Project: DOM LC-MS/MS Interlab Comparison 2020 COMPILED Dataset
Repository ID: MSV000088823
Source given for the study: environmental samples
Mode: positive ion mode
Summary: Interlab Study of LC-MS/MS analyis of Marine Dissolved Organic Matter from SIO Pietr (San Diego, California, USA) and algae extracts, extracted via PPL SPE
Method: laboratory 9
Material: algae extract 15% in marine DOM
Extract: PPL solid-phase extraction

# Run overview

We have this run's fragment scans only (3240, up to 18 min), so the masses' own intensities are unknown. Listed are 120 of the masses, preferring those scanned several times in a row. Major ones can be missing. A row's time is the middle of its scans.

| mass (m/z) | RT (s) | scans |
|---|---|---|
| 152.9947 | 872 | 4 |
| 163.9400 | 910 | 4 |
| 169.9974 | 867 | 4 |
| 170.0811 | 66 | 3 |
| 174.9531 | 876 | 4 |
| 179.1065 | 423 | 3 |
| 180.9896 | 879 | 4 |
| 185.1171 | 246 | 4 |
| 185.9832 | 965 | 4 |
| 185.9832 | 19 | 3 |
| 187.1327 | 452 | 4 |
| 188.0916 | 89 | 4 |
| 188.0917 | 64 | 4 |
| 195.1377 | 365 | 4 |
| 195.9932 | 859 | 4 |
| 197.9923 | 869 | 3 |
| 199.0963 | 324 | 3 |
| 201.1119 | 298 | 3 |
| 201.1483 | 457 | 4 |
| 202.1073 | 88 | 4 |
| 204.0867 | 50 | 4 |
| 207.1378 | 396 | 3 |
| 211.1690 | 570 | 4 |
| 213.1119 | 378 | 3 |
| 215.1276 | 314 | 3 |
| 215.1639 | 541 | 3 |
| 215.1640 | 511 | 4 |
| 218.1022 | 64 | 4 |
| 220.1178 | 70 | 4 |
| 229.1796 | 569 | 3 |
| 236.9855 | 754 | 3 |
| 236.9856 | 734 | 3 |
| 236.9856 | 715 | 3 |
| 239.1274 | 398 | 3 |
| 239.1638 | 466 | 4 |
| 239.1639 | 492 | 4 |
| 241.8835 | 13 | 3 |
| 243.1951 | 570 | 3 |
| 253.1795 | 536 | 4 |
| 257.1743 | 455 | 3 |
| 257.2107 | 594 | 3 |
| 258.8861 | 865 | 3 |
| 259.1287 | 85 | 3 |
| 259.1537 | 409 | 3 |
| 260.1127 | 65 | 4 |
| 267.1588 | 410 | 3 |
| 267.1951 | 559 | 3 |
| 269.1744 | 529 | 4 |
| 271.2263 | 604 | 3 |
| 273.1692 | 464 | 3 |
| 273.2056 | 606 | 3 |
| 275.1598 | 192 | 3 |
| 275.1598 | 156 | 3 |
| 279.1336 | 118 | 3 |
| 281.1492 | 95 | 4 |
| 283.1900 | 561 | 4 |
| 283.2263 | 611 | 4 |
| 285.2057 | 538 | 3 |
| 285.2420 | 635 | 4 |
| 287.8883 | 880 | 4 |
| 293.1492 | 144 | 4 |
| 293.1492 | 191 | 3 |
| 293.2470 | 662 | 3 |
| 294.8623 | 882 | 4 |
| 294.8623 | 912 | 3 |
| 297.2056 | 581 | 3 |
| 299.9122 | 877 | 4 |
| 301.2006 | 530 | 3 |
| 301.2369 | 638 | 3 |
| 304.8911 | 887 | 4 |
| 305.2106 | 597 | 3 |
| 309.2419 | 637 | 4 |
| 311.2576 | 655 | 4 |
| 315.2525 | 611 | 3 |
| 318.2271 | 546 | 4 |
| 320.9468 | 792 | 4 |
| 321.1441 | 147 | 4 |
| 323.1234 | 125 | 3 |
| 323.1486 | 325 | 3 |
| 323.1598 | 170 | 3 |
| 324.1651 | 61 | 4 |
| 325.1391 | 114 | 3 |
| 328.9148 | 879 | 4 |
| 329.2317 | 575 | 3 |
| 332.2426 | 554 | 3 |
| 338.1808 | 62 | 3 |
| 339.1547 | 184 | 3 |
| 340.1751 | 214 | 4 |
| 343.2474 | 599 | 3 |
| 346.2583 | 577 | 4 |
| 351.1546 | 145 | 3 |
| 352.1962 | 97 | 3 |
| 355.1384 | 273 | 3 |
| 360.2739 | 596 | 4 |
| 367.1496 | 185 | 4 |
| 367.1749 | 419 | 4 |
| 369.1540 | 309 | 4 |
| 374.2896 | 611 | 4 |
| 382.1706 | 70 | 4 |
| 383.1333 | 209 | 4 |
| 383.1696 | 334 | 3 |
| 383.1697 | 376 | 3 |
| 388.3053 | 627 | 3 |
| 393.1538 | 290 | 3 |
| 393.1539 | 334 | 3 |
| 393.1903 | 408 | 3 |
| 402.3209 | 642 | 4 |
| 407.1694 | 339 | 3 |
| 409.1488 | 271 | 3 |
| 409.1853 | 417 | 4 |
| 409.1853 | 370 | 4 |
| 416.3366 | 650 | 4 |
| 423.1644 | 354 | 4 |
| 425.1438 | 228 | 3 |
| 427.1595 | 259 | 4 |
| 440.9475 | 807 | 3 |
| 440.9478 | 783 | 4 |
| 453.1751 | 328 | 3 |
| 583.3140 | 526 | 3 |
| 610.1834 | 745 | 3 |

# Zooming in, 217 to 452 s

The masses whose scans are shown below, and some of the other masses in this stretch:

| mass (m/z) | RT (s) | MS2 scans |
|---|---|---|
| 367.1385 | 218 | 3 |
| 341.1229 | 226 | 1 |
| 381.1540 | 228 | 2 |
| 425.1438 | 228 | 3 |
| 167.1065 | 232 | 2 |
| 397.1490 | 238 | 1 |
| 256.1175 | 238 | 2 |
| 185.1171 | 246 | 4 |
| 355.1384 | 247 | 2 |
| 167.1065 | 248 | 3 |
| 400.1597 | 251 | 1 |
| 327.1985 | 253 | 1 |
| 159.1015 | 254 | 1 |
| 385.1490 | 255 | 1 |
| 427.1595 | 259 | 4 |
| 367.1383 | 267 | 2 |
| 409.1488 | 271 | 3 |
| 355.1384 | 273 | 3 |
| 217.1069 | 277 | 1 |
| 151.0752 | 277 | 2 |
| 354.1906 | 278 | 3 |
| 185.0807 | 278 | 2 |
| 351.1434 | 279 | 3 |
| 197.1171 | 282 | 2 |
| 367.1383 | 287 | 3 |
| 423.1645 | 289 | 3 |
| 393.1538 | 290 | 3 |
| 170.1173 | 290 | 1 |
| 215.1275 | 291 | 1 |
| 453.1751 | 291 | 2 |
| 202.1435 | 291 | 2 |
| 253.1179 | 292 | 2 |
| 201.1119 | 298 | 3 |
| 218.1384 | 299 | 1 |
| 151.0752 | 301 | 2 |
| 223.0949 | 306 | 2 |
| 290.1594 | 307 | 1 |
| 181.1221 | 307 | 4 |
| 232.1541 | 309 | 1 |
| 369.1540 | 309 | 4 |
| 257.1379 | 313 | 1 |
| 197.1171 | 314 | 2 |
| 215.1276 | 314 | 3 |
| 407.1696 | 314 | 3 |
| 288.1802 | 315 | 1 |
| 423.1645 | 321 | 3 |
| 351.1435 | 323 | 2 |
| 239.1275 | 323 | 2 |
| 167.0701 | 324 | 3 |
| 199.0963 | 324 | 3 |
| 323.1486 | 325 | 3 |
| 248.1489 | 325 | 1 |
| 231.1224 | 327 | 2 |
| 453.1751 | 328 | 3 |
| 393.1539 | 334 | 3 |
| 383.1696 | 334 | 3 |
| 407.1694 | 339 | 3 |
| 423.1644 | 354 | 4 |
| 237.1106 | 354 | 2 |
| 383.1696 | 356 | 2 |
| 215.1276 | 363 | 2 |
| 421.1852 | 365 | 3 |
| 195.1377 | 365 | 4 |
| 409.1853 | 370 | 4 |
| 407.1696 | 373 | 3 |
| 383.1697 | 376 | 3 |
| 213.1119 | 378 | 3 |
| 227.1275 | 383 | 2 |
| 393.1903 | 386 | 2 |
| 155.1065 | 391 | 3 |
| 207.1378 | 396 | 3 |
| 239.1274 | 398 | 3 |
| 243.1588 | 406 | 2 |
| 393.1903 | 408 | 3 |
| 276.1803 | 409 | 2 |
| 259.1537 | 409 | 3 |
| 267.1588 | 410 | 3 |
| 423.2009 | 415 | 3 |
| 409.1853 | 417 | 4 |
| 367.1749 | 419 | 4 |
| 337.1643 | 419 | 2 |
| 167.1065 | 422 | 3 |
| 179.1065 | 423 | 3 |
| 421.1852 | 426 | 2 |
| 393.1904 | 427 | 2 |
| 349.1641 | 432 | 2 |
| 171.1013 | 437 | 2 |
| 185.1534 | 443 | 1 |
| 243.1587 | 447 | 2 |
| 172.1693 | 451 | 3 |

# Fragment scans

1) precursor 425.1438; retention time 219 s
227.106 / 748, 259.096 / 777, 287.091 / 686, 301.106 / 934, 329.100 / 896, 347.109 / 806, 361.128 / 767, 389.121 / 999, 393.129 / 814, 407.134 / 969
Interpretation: Likely formula C20H24O10 ([M+H]+, ion C20H25O10+). Confidence 0.91.
Peaks: 227.106 = C15H15O2+; 259.096 = C15H15O4+; 361.128 = C19H21O7+ loss of CH2O2 + H2O; 407.134 = C20H23O9+ loss of H2O

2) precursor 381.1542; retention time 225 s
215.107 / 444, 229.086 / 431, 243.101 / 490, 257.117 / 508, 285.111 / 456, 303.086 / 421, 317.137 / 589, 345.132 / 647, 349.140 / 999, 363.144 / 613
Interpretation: The ion is C19H25O8+. This scan alone may not settle the call.

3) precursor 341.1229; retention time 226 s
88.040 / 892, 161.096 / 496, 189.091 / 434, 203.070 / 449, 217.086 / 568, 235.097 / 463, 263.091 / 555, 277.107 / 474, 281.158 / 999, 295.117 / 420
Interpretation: Likely formula C16H20O8 ([M+H]+, ion C16H21O8+). Confidence 0.83.
Peaks: 161.096 = C11H13O+; 189.091 = C12H13O2+; 203.070 = C12H11O3+; 217.086 = C13H13O3+; 235.097 = C13H15O4+; 277.107 = C15H17O5+ loss of CH2O2 + H2O

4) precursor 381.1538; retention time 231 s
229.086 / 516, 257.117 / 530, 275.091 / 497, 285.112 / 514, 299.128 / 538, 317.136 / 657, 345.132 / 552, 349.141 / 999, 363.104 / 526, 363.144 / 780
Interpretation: Likely formula C19H24O8 ([M+H]+, ion C19H25O8+). This scan alone may not settle the call. Confidence 0.91.
Peaks: 229.086 = C14H13O3+; 257.117 = C16H17O3+; 299.128 = C18H19O4+; 363.144 = C19H23O7+ loss of H2O

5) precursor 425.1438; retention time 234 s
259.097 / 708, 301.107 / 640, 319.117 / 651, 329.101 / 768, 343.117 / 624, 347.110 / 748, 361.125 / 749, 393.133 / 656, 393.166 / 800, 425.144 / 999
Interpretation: Likely formula C20H24O10 ([M+H]+, ion C20H25O10+).

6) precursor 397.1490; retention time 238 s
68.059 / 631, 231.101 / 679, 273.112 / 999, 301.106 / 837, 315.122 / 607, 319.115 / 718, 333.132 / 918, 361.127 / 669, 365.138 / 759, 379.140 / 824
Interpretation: Likely formula C19H24O9 ([M+H]+, ion C19H25O9+).

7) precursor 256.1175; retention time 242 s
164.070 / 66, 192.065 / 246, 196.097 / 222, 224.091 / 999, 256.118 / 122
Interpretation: Likely formula C12H17NO5 ([M+H]+, ion C12H18NO5+). Confidence 0.94.
Candidates for C12H17NO5 [M+H]+, with the chance of each: COC(=O)CCC1(C)C=C(CC(=O)OC)NC1=O (8%); COC(=O)C=C1CNC(=O)C1(C)CCC(=O)OC (6%); COC(=O)CCC1C(=O)NC2(C)OC(=O)CC12C (4%); none of these (82%)
Peaks: 164.070 = C9H10NO2+ loss of C3H8O3; 192.065 = C10H10NO3+; 196.097 = C10H14NO3+ loss of C2H4O2; 224.091 = C11H14NO4+ loss of CH4O; 256.118 = C12H18NO5+ (precursor)

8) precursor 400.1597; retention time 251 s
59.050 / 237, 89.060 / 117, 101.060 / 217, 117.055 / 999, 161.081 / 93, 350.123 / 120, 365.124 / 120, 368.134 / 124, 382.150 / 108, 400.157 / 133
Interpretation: Ion formula probably C18H26NO9+. Confidence 0.86.
Peaks: 59.050 = C3H7O+; 89.060 = C4H9O2+; 101.060 = C5H9O2+; 117.055 = C5H9O3+; 161.081 = C7H13O4+; 350.123 = C17H20NO7+; 365.124 = C18H21O8+ loss of H2O + NH3; 368.134 = C17H22NO8+ loss of CH4O; 382.150 = C18H24NO8+ loss of H2O; 400.157 = C18H26NO9+ (precursor)

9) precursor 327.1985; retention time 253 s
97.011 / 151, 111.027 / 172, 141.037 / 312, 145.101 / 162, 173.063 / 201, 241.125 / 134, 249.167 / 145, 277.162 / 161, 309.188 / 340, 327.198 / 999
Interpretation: The ion is C18H31O3S+. Confidence 0.97.
Peaks: 97.011 = C5H5S+; 111.027 = C6H7S+; 141.037 = C7H9OS+; 145.101 = C11H13+; 173.063 = C8H13O2S+; 241.125 = C13H21O2S+ loss of C5H10O; 249.167 = C16H25S+ loss of C2H6O3; 277.162 = C17H25OS+; 309.188 = C18H29O2S+ loss of H2O; 327.198 = C18H31O3S+ (precursor)

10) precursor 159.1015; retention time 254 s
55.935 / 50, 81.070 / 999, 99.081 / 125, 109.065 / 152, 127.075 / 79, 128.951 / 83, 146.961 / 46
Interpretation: Likely formula C8H14O3 ([M+H]+, ion C8H15O3+). Confidence 0.93.
Peaks: 81.070 = C6H9+ loss of C2H6O3; 99.081 = C6H11O+ loss of C2H4O2; 109.065 = C7H9O+; 127.075 = C7H11O2+ loss of CH4O

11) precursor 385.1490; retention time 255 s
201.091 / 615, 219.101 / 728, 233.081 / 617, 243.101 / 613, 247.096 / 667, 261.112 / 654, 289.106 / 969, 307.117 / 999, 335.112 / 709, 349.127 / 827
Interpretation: Likely formula C18H24O9 ([M+H]+, ion C18H25O9+). Confidence 0.92.
Peaks: 201.091 = C13H13O2+; 219.101 = C13H15O3+; 233.081 = C13H13O4+; 243.101 = C15H15O3+; 247.096 = C14H15O4+; 261.112 = C15H17O4+; 307.117 = C16H19O6+ loss of C2H6O3

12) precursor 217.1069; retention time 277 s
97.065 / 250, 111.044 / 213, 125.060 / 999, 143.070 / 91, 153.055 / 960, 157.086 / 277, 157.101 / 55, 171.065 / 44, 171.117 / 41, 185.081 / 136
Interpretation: Likely formula C10H16O5 ([M+H]+, ion C10H17O5+). Confidence 0.98.
Candidates for C10H16O5 [M+H]+, with the chance of each: dimethyl 4-oxooctanedioate, COC(=O)CCCC(=O)CCC(=O)OC (6%); dimethyl 3-acetylhexanedioate, COC(=O)CCC(CC(=O)OC)C(C)=O (4%); none of these (90%)
Peaks: 97.065 = C6H9O+; 111.044 = C6H7O2+; 125.060 = C7H9O2+ loss of C3H8O3; 143.070 = C7H11O3+ loss of C3H6O2; 153.055 = C8H9O3+; 157.086 = C8H13O3+ loss of C2H4O2; 171.065 = C8H11O4+ loss of C2H6O; 185.081 = C9H13O4+ loss of CH4O

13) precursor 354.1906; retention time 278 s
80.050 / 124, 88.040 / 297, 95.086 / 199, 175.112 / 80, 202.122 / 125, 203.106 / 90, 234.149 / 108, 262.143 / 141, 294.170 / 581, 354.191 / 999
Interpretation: Likely formula C18H27NO6 ([M+H]+, ion C18H28NO6+). Confidence 0.97.
Candidates for C18H27NO6 [M+H]+, with the chance of each: COC(=O)CC1C(C(C)=CC=CC(C)C(=O)OC)CNC1C(=O)OC (in silico) (14%); none of these (86%)
Peaks: 80.050 = C5H6N+; 88.040 = C3H6NO2+; 95.086 = C7H11+; 175.112 = C12H15O+; 202.122 = C13H16NO+; 203.106 = C13H15O2+; 234.149 = C14H20NO2+; 262.143 = C15H20NO3+ loss of C3H8O3; 294.170 = C16H24NO4+ loss of C2H4O2; 354.191 = C18H28NO6+ (precursor)

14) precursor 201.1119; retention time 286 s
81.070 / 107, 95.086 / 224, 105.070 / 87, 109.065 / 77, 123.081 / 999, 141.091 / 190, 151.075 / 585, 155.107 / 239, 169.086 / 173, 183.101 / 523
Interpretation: Likely formula C10H16O4 ([M+H]+, ion C10H17O4+). Confidence 0.88.
Peaks: 81.070 = C6H9+; 95.086 = C7H11+; 105.070 = C8H9+; 109.065 = C7H9O+ loss of C3H8O3; 123.081 = C8H11O+ loss of C2H6O3; 141.091 = C8H13O2+ loss of C2H4O2; 151.075 = C9H11O2+; 155.107 = C9H15O2+ loss of CH2O2; 169.086 = C9H13O3+ loss of CH4O; 183.101 = C10H15O3+ loss of H2O

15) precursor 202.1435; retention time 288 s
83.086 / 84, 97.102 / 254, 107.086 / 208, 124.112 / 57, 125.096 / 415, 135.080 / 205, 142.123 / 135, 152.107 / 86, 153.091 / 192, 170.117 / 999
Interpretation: Likely formula C10H19NO3 ([M+H]+, ion C10H20NO3+). Confidence 0.99. Likely class: Fatty Acyls.
Candidates for C10H19NO3 [M+H]+, with the chance of each: methyl 9-amino-9-oxononanoate, COC(=O)CCCCCCCC(N)=O (42%); 10-amino-10-oxodecanoic acid, NC(=O)CCCCCCCCC(=O)O (3%); 8-amino-3,6-dimethyl-8-oxooctanoic acid, CC(CCC(C)CC(=O)O)CC(N)=O (3%); none of these (52%)
Peaks: 83.086 = C6H11+; 97.102 = C7H13+; 107.086 = C8H11+; 124.112 = C8H14N+ loss of C2H6O3; 125.096 = C8H13O+ loss of C2H7NO2; 135.080 = C9H11O+; 142.123 = C8H16NO+ loss of C2H4O2; 152.107 = C9H14NO+; 153.091 = C9H13O2+; 170.117 = C9H16NO2+ loss of CH4O

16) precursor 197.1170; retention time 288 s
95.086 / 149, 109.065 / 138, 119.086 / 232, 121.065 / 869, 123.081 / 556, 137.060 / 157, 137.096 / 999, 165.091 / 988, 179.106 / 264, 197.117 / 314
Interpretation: Level 3: related to the [M+H]+ ion of Methyl jasmonate, CCC=CCC1C(=O)CCC1CC(=O)OC, with -C2H4 (-28.0313 Da). That gives C11H16O3 ([M+H]+). The formula is firmer than the structure.
Peaks: 95.086 = C7H11+; 109.065 = C7H9O+ loss of C4H8O2; 119.086 = C9H11+ loss of C2H6O3; 121.065 = C8H9O+ loss of C3H8O2; 123.081 = C8H11O+ loss of C3H6O2; 137.060 = C8H9O2+ loss of C3H8O; 137.096 = C9H13O+ loss of C2H4O2; 165.091 = C10H13O2+ loss of CH4O; 179.106 = C11H15O2+ loss of H2O; 197.117 = C11H17O3+ (precursor)

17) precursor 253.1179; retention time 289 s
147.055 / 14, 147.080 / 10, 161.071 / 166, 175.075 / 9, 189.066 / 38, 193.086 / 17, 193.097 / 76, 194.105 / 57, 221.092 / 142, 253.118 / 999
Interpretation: Likely formula C12H16N2O4 ([M+H]+, ion C12H17N2O4+). Confidence 0.98.
Peaks: 147.055 = C8H7N2O+; 147.080 = C10H11O+; 161.071 = C9H9N2O+ loss of C3H8O3; 175.075 = C11H11O2+ loss of CH6N2O2; 189.066 = C10H9N2O2+; 193.086 = C11H13O3+ loss of CH4N2O; 193.097 = C10H13N2O2+ loss of C2H4O2; 194.105 = C10H14N2O2+•; 221.092 = C11H13N2O3+ loss of CH4O; 253.118 = C12H17N2O4+ (precursor)

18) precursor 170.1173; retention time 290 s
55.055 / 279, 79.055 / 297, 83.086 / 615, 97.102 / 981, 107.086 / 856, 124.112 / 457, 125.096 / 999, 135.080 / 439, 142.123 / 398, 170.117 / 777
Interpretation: The ion is C9H16NO2+. Possibly formed in the source. Confidence 1.00.
Peaks: 55.055 = C4H7+; 79.055 = C6H7+ loss of C3H9NO2; 83.086 = C6H11+ loss of C3H5NO2; 97.102 = C7H13+ loss of C2H3NO2; 107.086 = C8H11+ loss of CH5NO2; 124.112 = C8H14N+ loss of CH2O2; 125.096 = C8H13O+ loss of CH3NO; 135.080 = C9H11O+ loss of H2O + NH3; 142.123 = C8H16NO+ loss of CO; 170.117 = C9H16NO2+ (precursor)

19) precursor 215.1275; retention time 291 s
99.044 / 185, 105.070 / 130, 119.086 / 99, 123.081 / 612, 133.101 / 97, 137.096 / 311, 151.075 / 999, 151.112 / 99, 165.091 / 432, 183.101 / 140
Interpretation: Likely formula C11H18O4 ([M+H]+, ion C11H19O4+). Confidence 0.98.
Peaks: 99.044 = C5H7O2+; 105.070 = C8H9+; 119.086 = C9H11+; 123.081 = C8H11O+ loss of C3H8O3; 133.101 = C10H13+; 137.096 = C9H13O+ loss of C2H6O3; 151.075 = C9H11O2+; 151.112 = C10H15O+ loss of CH2O2 + H2O; 165.091 = C10H13O2+; 183.101 = C10H15O3+ loss of CH4O

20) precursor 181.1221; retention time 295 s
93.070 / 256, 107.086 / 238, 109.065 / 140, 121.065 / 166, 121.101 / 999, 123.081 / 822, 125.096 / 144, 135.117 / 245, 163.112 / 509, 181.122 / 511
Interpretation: The ion is C11H17O2+. Confidence 1.00.
Peaks: 93.070 = C7H9+ loss of C4H8O2; 107.086 = C8H11+ loss of C3H6O2; 109.065 = C7H9O+ loss of C4H8O; 121.065 = C8H9O+ loss of C3H8O; 121.101 = C9H13+ loss of C2H4O2; 123.081 = C8H11O+ loss of C3H6O; 125.096 = C8H13O+ loss of C3H4O; 135.117 = C10H15+ loss of CH2O2; 163.112 = C11H15O+ loss of H2O; 181.122 = C11H17O2+ (precursor)

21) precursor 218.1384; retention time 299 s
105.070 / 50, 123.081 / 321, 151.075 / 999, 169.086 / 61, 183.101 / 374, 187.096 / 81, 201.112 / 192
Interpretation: This mass peaks at the same time as that of scan 14, and together they fit one molecule, C10H16O4, as [M+H]+ there and [M+NH4]+ here. So this ion is probably C10H20NO4+.
Peaks: 105.070 = C8H9+; 123.081 = C8H11O+; 151.075 = C9H11O2+; 169.086 = C9H13O3+; 183.101 = C10H15O3+ loss of H2O + NH3; 187.096 = C9H15O4+ loss of CH5N; 201.112 = C10H17O4+ loss of NH3

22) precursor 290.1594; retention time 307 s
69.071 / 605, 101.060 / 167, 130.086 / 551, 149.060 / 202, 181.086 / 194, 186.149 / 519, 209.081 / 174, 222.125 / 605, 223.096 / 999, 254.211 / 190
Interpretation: The ion is C13H24NO6+. Confidence 0.93.
Peaks: 69.071 = C5H9+; 101.060 = C5H9O2+; 149.060 = C9H9O2+; 181.086 = C10H13O3+; 186.149 = C10H20NO2+; 209.081 = C11H13O4+; 223.096 = C12H15O4+

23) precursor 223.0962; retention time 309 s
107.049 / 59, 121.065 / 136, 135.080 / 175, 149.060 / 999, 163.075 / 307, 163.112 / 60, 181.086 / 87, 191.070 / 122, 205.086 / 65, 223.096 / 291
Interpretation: The ion is C12H15O4+. Confidence 1.00.
Peaks: 107.049 = C7H7O+; 121.065 = C8H9O+; 135.080 = C9H11O+ loss of C3H4O3; 149.060 = C9H9O2+ loss of C3H6O2; 163.075 = C10H11O2+ loss of C2H4O2; 181.086 = C10H13O3+ loss of C2H2O; 191.070 = C11H11O3+ loss of CH4O; 205.086 = C12H13O3+ loss of H2O; 223.096 = C12H15O4+ (precursor)

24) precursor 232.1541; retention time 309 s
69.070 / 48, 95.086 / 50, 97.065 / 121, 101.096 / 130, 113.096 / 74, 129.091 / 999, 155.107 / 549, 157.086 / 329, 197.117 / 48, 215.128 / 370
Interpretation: The ion is C11H22NO4+. Confidence 1.00.
Peaks: 69.070 = C5H9+; 95.086 = C7H11+; 97.065 = C6H9O+; 101.096 = C6H13O+; 113.096 = C7H13O+; 129.091 = C7H13O2+; 155.107 = C9H15O2+ loss of C2H7NO2; 157.086 = C8H13O3+ loss of C3H9NO; 197.117 = C11H17O3+ loss of H2O + NH3; 215.128 = C11H19O4+ loss of NH3

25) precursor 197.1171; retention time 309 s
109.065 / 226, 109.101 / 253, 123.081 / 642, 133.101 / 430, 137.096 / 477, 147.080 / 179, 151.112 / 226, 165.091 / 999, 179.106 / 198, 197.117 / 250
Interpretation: Level 3: related to the [M+H]+ ion of Methyl jasmonate, CCC=CCC1C(=O)CCC1CC(=O)OC, with -C2H4 (-28.0313 Da). Ion C11H17O3+, neutral C11H16O3. Treat the relationship as a lead only.
Peaks: 109.065 = C7H9O+ loss of C4H8O2; 109.101 = C8H13+ loss of C3H4O3; 123.081 = C8H11O+ loss of C3H6O2; 133.101 = C10H13+ loss of CH2O2 + H2O; 137.096 = C9H13O+ loss of C2H4O2; 147.080 = C10H11O+; 151.112 = C10H15O+ loss of CH2O2; 165.091 = C10H13O2+ loss of CH4O; 179.106 = C11H15O2+ loss of H2O; 197.117 = C11H17O3+ (precursor)

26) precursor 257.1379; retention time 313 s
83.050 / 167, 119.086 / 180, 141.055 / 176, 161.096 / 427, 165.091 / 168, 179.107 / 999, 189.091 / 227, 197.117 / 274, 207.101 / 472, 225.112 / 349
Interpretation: Likely formula C13H20O5 ([M+H]+, ion C13H21O5+). Confidence 0.75.
Peaks: 83.050 = C5H7O+; 119.086 = C9H11+; 141.055 = C7H9O3+; 161.096 = C11H13O+; 165.091 = C10H13O2+ loss of C3H8O3; 179.107 = C11H15O2+ loss of C2H6O3; 189.091 = C12H13O2+; 197.117 = C11H17O3+ loss of C2H4O2; 207.101 = C12H15O3+; 225.112 = C12H17O4+ loss of CH4O

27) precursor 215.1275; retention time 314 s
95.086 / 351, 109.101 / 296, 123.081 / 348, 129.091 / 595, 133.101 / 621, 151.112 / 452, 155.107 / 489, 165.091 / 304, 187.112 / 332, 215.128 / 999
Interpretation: Likely formula C11H18O4 ([M+H]+, ion C11H19O4+). Confidence 0.93.
Peaks: 95.086 = C7H11+; 109.101 = C8H13+; 123.081 = C8H11O+ loss of C3H8O3; 129.091 = C7H13O2+ loss of C4H6O2; 133.101 = C10H13+; 151.112 = C10H15O+ loss of CH2O2 + H2O; 155.107 = C9H15O2+ loss of C2H4O2; 165.091 = C10H13O2+; 215.128 = C11H19O4+ (precursor)

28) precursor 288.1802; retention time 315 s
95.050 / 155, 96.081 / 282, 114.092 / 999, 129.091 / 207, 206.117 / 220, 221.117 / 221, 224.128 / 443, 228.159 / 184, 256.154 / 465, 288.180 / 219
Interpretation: Likely formula C14H25NO5 ([M+H]+, ion C14H26NO5+). Confidence 0.98. Likely class: Fatty Acyls.
Candidates for C14H25NO5 [M+H]+, with the chance of each: COC(=O)CCCCCNC(=O)CCCCCC(=O)O (in silico) (10%); COC(=O)CCCCCNC(=O)CCCCC(=O)OC (in silico) (5%); none of these (85%)
Peaks: 95.050 = C6H7O+; 96.081 = C6H10N+; 114.092 = C6H12NO+; 129.091 = C7H13O2+; 206.117 = C12H16NO2+; 221.117 = C13H17O3+; 224.128 = C12H18NO3+; 228.159 = C12H22NO3+ loss of C2H4O2; 256.154 = C13H22NO4+ loss of CH4O; 288.180 = C14H26NO5+ (precursor)

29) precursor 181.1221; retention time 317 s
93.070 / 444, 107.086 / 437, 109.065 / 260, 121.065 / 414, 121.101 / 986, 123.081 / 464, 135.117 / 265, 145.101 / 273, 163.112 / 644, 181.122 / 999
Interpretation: The ion is C11H17O2+. Confidence 1.00.
Peaks: 93.070 = C7H9+ loss of C4H8O2; 107.086 = C8H11+ loss of C3H6O2; 109.065 = C7H9O+ loss of C4H8O; 121.065 = C8H9O+ loss of C3H8O; 121.101 = C9H13+ loss of C2H4O2; 123.081 = C8H11O+ loss of C3H6O; 135.117 = C10H15+ loss of CH2O2; 145.101 = C11H13+ loss of 2 H2O; 163.112 = C11H15O+ loss of H2O; 181.122 = C11H17O2+ (precursor)

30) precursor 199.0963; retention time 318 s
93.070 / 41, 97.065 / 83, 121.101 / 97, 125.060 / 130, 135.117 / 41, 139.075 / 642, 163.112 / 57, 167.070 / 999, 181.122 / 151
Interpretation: Likely formula C10H14O4 ([M+H]+, ion C10H15O4+). Confidence 0.88.
Peaks: 93.070 = C7H9+; 97.065 = C6H9O+; 121.101 = C9H13+ loss of CH2O4; 125.060 = C7H9O2+ loss of C3H6O2; 139.075 = C8H11O2+ loss of C2H4O2; 167.070 = C9H11O3+ loss of CH4O

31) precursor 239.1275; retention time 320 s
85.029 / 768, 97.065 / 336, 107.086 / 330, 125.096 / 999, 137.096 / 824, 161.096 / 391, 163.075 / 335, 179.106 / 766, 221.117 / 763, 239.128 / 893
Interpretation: Likely formula C13H18O4 ([M+H]+, ion C13H19O4+). Confidence 0.96.
Peaks: 85.029 = C4H5O2+; 97.065 = C6H9O+; 107.086 = C8H11+; 125.096 = C8H13O+; 137.096 = C9H13O+; 161.096 = C11H13O+ loss of C2H6O3; 163.075 = C10H11O2+ loss of C3H8O2; 179.106 = C11H15O2+ loss of C2H4O2; 221.117 = C13H17O3+ loss of H2O; 239.128 = C13H19O4+ (precursor)

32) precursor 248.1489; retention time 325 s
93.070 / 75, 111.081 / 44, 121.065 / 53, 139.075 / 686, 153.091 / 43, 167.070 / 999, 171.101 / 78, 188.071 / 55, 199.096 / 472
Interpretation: Likely formula C11H18O5 ([M+NH4]+, ion C11H22NO5+). Confidence 0.99.
Peaks: 93.070 = C7H9+; 111.081 = C7H11O+; 121.065 = C8H9O+; 139.075 = C8H11O2+; 153.091 = C9H13O2+; 167.070 = C9H11O3+; 171.101 = C9H15O3+ loss of C2H7NO2; 199.096 = C10H15O4+

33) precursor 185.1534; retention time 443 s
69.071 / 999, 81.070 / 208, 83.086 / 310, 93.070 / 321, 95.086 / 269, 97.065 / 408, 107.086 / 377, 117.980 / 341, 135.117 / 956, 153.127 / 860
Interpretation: The ion is C11H21O2+. Confidence 1.00.
Peaks: 69.071 = C5H9+; 81.070 = C6H9+; 83.086 = C6H11+; 93.070 = C7H9+; 95.086 = C7H11+ loss of C4H10O2; 97.065 = C6H9O+ loss of C5H12O; 107.086 = C8H11+; 135.117 = C10H15+; 153.127 = C10H17O+ loss of CH4O

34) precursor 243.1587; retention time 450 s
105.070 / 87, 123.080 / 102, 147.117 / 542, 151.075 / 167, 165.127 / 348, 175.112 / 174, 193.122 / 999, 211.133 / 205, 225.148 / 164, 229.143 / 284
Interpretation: Likely formula C13H22O4 ([M+H]+, ion C13H23O4+). Confidence 0.98.
Peaks: 105.070 = C8H9+; 123.080 = C8H11O+; 147.117 = C11H15+; 165.127 = C11H17O+ loss of C2H6O3; 175.112 = C12H15O+; 193.122 = C12H17O2+; 211.133 = C12H19O3+ loss of CH4O; 225.148 = C13H21O3+ loss of H2O; 229.143 = C12H21O4+ loss of CH2

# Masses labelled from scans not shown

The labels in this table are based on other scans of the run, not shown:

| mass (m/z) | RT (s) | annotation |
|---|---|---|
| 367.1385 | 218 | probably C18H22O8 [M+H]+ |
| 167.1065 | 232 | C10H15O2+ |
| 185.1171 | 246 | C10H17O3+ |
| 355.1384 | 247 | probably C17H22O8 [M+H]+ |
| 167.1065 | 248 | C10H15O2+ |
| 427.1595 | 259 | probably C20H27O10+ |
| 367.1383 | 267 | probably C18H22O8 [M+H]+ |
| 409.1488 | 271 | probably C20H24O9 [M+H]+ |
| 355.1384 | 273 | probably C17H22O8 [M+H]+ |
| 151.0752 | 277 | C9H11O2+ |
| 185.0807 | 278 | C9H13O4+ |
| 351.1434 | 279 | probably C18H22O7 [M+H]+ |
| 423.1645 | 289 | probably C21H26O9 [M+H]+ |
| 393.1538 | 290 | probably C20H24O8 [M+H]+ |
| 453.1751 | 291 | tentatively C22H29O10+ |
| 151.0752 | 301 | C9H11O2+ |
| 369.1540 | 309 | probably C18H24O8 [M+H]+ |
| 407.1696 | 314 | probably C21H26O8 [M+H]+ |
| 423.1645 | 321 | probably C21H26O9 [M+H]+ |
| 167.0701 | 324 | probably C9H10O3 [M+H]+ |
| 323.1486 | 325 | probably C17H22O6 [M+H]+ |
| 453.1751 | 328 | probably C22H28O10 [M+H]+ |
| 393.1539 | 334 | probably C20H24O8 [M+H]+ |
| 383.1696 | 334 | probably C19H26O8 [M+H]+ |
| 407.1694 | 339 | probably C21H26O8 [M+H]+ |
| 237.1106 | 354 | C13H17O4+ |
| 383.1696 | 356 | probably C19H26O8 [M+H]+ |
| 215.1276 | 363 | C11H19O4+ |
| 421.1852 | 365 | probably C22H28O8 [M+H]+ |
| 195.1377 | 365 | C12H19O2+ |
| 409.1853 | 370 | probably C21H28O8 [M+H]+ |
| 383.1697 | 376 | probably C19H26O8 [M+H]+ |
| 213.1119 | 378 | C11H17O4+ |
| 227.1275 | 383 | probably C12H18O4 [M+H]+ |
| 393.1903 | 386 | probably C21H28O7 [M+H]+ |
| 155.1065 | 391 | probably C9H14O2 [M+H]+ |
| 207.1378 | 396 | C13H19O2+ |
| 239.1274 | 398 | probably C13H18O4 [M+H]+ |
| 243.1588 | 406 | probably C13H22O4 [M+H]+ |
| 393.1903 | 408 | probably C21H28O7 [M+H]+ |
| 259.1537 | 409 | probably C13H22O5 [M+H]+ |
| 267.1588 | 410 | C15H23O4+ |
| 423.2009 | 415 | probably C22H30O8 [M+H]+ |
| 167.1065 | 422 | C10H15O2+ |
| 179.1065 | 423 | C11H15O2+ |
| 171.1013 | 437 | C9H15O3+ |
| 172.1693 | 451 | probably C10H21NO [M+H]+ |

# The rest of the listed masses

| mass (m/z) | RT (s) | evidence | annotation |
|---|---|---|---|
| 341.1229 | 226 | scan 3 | probably C16H20O8 [M+H]+ |
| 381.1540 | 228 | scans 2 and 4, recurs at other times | probably C19H24O8 [M+H]+ (perhaps background, or a peak's tail) |
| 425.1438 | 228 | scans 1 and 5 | probably C20H24O10 [M+H]+ |
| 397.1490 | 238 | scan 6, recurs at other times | probably C19H24O9 [M+H]+ (perhaps background, or a peak's tail) |
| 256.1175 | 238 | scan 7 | probably C12H17NO5 [M+H]+ |
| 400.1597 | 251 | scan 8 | tentatively C18H26NO9+ |
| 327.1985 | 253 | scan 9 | C18H31O3S+ |
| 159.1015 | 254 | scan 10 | probably C8H14O3 [M+H]+ |
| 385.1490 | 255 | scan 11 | probably C18H24O9 [M+H]+ |
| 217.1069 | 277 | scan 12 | probably C10H16O5 [M+H]+ |
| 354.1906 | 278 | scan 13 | probably C18H27NO6 [M+H]+ |
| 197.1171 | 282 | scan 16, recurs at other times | probably C11H16O3 [M+H]+ (perhaps background, or a peak's tail) |
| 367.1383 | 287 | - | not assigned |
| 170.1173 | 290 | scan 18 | C9H16NO2+ |
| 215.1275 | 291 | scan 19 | probably C11H18O4 [M+H]+ |
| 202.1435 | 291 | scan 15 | probably C10H19NO3 [M+H]+ |
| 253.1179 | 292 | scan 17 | probably C12H16N2O4 [M+H]+ |
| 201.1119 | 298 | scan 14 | probably C10H16O4 [M+H]+ |
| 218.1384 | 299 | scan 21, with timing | probably [M+NH4]+ of the molecule that gives 201.1119 (C10H16O4) |
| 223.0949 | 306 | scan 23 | C12H15O4+ |
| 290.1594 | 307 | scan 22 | C13H24NO6+ |
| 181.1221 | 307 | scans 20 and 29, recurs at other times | C11H17O2+ (perhaps background, or a peak's tail) |
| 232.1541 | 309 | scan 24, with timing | probably [M+NH4]+ of the molecule that gives 215.1276 (C11H18O4) |
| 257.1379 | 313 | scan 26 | probably C13H20O5 [M+H]+ |
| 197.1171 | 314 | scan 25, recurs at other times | probably C11H16O3 [M+H]+ (perhaps background, or a peak's tail) |
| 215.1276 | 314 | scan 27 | probably C11H18O4 [M+H]+ |
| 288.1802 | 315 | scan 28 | probably C14H25NO5 [M+H]+ |
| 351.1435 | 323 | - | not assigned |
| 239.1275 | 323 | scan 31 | probably C13H18O4 [M+H]+ |
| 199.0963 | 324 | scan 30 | probably C10H14O4 [M+H]+ |
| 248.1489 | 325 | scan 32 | probably C11H18O5 [M+NH4]+ |
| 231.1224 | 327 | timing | probably [M+H]+ of the molecule that gives 248.1489 (C11H18O5) |
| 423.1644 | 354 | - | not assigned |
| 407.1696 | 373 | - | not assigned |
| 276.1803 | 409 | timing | probably [M+NH4]+ of the molecule that gives 259.1537 (C13H22O5) |
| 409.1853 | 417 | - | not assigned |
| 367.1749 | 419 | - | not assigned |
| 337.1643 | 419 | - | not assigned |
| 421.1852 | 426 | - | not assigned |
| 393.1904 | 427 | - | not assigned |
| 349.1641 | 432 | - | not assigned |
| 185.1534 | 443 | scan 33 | C11H21O2+ |
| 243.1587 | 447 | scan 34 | probably C13H22O4 [M+H]+ |

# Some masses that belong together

- At 298 s, 2 masses probably come from one molecule, C10H16O4: 201.1119 [M+H]+ and 218.1384 [M+NH4]+.
- At 314 s, 2 masses probably come from one molecule, C11H18O4: 215.1276 [M+H]+ and 232.1541 [M+NH4]+.
- At 325 s, 2 masses probably come from one molecule, C11H18O5: 248.1489 [M+NH4]+ and 231.1224 [M+H]+.
- At 409 s, 2 masses probably come from one molecule, C13H22O5: 259.1537 [M+H]+ and 276.1803 [M+NH4]+.